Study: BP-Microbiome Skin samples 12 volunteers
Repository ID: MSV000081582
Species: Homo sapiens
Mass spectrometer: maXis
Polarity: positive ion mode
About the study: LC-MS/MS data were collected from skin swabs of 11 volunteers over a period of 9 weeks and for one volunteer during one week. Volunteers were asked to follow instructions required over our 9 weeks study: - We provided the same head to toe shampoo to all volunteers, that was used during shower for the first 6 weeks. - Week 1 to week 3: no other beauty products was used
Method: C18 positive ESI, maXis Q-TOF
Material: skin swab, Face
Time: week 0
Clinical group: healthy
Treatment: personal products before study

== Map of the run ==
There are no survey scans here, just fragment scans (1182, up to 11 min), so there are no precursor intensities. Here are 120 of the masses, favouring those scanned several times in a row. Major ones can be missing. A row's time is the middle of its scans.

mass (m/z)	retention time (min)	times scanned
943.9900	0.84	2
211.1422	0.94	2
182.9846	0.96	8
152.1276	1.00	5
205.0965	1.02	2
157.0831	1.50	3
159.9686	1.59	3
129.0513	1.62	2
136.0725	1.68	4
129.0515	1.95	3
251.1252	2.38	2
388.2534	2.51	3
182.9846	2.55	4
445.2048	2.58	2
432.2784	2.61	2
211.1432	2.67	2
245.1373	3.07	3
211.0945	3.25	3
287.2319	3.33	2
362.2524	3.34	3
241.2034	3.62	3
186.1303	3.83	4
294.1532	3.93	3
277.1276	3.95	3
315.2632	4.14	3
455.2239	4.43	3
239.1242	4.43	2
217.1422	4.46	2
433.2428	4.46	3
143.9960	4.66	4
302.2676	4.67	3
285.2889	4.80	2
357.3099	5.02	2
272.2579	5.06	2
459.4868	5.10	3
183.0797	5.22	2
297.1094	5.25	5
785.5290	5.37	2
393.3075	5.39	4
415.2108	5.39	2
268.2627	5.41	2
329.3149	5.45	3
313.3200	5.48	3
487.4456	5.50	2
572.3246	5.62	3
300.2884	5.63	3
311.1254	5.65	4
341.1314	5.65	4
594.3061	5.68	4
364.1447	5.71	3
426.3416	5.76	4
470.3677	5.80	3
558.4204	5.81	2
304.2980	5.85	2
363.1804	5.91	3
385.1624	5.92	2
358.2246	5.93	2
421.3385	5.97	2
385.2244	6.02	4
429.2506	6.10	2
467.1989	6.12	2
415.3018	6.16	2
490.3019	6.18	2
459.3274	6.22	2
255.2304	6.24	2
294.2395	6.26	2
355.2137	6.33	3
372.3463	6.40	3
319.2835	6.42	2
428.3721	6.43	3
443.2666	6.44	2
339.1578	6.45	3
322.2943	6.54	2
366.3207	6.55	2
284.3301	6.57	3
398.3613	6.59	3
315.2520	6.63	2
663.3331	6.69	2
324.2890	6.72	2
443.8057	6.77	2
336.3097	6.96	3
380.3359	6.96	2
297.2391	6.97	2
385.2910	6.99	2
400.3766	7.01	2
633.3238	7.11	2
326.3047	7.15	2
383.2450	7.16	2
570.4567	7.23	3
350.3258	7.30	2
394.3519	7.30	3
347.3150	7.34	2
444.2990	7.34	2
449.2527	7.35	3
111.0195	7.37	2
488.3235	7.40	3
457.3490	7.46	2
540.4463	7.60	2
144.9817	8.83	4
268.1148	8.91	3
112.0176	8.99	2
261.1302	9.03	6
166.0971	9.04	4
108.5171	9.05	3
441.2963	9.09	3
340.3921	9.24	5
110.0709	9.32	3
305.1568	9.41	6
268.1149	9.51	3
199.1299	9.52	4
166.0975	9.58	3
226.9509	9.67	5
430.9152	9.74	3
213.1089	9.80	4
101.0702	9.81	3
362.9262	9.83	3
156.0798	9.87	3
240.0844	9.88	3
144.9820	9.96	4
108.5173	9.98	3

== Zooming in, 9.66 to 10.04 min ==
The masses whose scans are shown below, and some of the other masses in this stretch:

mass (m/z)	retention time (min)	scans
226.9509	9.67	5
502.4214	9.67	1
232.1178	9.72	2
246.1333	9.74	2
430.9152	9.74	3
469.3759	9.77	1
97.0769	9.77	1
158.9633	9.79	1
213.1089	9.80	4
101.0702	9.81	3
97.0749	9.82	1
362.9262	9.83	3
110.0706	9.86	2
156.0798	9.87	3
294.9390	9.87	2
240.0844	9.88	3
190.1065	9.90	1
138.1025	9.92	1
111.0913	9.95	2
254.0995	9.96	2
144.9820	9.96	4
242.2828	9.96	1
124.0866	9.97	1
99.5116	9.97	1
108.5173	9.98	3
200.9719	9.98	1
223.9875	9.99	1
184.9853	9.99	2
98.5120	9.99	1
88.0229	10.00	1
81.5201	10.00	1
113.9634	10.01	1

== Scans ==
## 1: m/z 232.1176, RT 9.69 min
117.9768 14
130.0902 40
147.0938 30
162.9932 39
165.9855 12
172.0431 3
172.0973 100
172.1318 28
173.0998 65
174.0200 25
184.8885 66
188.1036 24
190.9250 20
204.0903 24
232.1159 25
Ion formula probably C10H18NO5+. A better scan would help confirm this. Some main peaks are unassigned, so the spectrum may be mixed.

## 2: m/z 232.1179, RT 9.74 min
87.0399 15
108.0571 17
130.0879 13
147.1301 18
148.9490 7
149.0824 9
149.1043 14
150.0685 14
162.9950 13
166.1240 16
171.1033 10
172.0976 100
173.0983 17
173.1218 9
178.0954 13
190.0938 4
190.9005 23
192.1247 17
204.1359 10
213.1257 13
Ion formula probably C10H18NO5+. This ion alone may not settle the call.

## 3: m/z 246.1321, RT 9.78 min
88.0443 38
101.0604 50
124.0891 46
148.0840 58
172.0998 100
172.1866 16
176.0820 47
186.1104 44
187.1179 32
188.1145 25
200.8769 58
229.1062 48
Ion formula probably C11H20NO5+. This ion alone may not settle the call.

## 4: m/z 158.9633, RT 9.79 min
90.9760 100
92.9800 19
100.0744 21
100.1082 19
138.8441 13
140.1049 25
Reads as salt cluster ion. A better scan would help confirm this. (p = 0.94)

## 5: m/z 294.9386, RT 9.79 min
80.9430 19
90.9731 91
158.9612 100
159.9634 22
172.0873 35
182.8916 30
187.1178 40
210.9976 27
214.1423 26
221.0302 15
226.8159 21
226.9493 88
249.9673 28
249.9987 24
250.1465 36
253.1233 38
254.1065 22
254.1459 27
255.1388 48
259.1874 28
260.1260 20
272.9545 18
Reads as salt cluster ion. A better scan would help confirm this. (p = 0.78)

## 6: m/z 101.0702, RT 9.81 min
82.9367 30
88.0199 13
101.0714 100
Ion formula probably C4H9N2O+. A better scan would help confirm this.

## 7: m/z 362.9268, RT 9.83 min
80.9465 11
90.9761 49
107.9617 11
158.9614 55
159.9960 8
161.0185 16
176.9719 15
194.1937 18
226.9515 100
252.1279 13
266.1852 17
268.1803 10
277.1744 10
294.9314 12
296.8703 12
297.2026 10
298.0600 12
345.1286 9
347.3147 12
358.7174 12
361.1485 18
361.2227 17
Reads as salt cluster ion. A better scan would help confirm this. (p = 0.78)

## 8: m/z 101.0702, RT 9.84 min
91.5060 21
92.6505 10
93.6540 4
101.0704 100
Ion formula probably C4H9N2O+. A better scan would help confirm this.

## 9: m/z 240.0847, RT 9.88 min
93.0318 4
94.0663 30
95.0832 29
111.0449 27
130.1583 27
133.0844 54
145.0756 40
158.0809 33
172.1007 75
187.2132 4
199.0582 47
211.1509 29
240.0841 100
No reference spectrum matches. Formula: undetermined. Small ions: 111.0449 C6H7O2+, 94.0663 C6H8N+.

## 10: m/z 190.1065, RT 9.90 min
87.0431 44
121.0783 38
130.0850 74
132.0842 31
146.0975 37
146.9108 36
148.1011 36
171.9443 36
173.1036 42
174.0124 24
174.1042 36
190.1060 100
Ion formula C8H16NO4+; adduct and structure open. A better scan would help confirm this.

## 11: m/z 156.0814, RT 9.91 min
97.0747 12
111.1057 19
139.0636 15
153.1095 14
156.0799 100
Ion formula probably C11H10N+. Possibly formed in the source.

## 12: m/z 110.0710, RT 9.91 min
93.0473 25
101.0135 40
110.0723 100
Ion formula probably C5H8N3+. A better scan would help confirm this.

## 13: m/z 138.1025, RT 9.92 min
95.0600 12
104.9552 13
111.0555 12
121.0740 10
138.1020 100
Likely formula C7H11N3 ([M+H]+, ion C7H12N3+).

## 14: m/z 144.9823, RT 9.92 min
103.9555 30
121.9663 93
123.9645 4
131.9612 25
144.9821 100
Ion formula probably C5H2N2NaS+. A better scan would help confirm this. Some main peaks are unassigned, so the spectrum may be mixed.

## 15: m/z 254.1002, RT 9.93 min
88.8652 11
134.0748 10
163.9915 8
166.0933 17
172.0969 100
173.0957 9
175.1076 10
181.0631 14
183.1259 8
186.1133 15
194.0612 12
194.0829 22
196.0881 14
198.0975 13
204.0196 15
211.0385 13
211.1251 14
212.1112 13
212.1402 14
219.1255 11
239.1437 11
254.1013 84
Ion formula C10H17NNaO5+; adduct and structure open. A better scan would help confirm this.

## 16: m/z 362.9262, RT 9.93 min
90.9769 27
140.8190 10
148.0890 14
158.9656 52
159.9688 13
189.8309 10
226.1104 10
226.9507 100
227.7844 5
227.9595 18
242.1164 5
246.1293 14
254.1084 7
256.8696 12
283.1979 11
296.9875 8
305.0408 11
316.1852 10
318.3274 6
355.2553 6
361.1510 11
Reads as salt cluster ion. (p = 0.80)

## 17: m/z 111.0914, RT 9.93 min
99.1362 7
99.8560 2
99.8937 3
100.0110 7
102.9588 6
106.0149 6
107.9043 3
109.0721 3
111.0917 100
Ion formula probably C6H11N2+.

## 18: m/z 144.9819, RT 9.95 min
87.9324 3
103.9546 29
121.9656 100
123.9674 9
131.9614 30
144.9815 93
Reads as inorganic or metal-containing ion. (p = 0.80)

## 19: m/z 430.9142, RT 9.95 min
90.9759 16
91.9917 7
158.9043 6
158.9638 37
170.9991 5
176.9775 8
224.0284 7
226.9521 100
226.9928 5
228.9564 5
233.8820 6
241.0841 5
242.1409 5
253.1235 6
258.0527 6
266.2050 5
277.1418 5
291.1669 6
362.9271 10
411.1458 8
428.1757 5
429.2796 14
Reads as salt cluster ion. A better scan would help confirm this. (p = 0.78)

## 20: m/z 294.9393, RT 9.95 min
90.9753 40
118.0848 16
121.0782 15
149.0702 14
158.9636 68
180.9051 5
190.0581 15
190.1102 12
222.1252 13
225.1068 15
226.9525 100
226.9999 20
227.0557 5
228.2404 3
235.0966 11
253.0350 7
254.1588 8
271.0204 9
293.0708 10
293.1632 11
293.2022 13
Reads as salt cluster ion. A better scan would help confirm this. (p = 0.78)

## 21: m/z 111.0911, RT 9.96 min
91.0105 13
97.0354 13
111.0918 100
Ion formula probably C6H11N2+. A better scan would help confirm this.

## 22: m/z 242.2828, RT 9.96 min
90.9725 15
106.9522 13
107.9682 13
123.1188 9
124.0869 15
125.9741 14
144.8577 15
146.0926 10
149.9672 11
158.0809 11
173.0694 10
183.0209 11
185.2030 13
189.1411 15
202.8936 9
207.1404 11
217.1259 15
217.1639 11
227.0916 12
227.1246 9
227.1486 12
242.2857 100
Ion formula probably C16H36N+. A better scan would help confirm this. Some main peaks are unassigned, so the spectrum may be mixed.

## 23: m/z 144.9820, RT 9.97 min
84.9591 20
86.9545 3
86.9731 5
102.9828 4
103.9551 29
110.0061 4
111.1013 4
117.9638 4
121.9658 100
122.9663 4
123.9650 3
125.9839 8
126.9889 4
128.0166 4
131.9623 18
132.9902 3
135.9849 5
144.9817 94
Reads as inorganic or metal-containing ion. (p = 0.80)

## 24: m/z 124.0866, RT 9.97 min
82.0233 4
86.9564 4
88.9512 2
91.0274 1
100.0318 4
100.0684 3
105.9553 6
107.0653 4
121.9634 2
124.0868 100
Ion formula probably C6H10N3+. A better scan would help confirm this.

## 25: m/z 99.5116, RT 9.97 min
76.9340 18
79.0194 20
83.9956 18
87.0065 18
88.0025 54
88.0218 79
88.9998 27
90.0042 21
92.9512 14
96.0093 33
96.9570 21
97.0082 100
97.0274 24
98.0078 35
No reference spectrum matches. Formula: undetermined.

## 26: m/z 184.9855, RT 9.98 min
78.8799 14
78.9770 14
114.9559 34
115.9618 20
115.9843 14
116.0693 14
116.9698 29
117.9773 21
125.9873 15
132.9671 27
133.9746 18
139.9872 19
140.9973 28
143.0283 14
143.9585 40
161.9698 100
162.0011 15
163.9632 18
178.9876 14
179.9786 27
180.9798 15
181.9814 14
Reads as inorganic or metal-containing ion. A better scan would help confirm this. (p = 0.78)

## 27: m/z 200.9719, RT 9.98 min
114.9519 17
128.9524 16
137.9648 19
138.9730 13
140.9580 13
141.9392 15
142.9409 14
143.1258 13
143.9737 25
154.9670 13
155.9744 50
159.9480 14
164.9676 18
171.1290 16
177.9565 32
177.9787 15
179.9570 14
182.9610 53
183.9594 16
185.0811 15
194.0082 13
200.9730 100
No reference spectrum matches. Formula: undetermined. Losses from the precursor: H2O to 182.9610, CH2O2 to 154.9670.

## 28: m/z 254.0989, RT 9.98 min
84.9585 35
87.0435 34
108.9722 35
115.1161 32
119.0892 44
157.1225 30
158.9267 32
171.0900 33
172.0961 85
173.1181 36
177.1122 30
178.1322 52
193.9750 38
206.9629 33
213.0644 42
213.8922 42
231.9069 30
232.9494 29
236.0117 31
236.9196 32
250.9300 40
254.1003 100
Ion formula probably C10H17NNaO5+. A better scan would help confirm this. Some main peaks are unassigned, so the spectrum may be mixed.

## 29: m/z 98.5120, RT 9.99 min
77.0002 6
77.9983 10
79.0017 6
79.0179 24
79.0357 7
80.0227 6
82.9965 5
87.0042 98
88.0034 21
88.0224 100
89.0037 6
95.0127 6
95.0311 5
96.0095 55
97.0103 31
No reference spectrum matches. Formula: undetermined.

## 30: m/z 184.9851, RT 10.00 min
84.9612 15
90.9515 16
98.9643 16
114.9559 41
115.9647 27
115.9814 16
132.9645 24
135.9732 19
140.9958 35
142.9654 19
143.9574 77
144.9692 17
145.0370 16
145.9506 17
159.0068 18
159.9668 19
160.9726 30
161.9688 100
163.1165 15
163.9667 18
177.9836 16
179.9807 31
Reads as inorganic or metal-containing ion. A better scan would help confirm this. (p = 0.78)

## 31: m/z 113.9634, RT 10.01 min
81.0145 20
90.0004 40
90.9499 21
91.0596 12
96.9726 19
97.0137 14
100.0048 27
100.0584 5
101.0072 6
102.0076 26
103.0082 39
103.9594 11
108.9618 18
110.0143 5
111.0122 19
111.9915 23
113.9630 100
Reads as inorganic or metal-containing ion. A better scan would help confirm this. (p = 0.78)

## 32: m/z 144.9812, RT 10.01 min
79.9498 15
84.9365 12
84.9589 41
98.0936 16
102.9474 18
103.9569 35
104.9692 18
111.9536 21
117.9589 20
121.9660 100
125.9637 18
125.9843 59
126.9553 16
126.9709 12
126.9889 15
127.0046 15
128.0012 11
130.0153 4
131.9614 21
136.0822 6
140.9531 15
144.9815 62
Reads as inorganic or metal-containing ion. A better scan would help confirm this. (p = 0.75)

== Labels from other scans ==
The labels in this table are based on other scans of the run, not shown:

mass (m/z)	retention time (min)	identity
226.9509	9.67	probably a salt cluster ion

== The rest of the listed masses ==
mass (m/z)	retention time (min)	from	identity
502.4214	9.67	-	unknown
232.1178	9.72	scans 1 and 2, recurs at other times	tentatively C10H18NO5+ (the spectrum may be mixed) (perhaps background, or a peak's tail)
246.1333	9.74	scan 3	tentatively C11H20NO5+
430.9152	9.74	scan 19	probably a salt cluster ion
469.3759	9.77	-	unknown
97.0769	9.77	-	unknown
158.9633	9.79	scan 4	probably a salt cluster ion
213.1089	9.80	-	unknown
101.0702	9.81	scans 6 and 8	tentatively C4H9N2O+
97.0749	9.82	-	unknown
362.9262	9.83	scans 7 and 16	probably a salt cluster ion
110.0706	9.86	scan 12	tentatively C5H8N3+
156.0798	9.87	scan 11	tentatively C11H10N+
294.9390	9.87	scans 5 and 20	probably a salt cluster ion
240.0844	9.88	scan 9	unknown
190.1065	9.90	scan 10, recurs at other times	probably C8H16NO4+ (perhaps background, or a peak's tail)
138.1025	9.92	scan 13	probably C7H11N3 [M+H]+
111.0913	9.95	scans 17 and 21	tentatively C6H11N2+
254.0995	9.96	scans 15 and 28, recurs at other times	probably C10H17NNaO5+ (perhaps background, or a peak's tail)
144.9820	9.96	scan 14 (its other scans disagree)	tentatively C5H2N2NaS+ (the spectrum may be mixed)
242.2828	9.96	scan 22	tentatively C16H36N+ (the spectrum may be mixed)
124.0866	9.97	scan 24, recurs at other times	tentatively C6H10N3+ (perhaps background, or a peak's tail)
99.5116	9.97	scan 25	unknown
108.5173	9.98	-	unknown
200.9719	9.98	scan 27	unknown
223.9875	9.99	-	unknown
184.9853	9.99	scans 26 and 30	probably an inorganic or metal-containing ion
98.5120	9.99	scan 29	unknown
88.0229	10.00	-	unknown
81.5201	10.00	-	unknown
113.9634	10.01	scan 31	probably an inorganic or metal-containing ion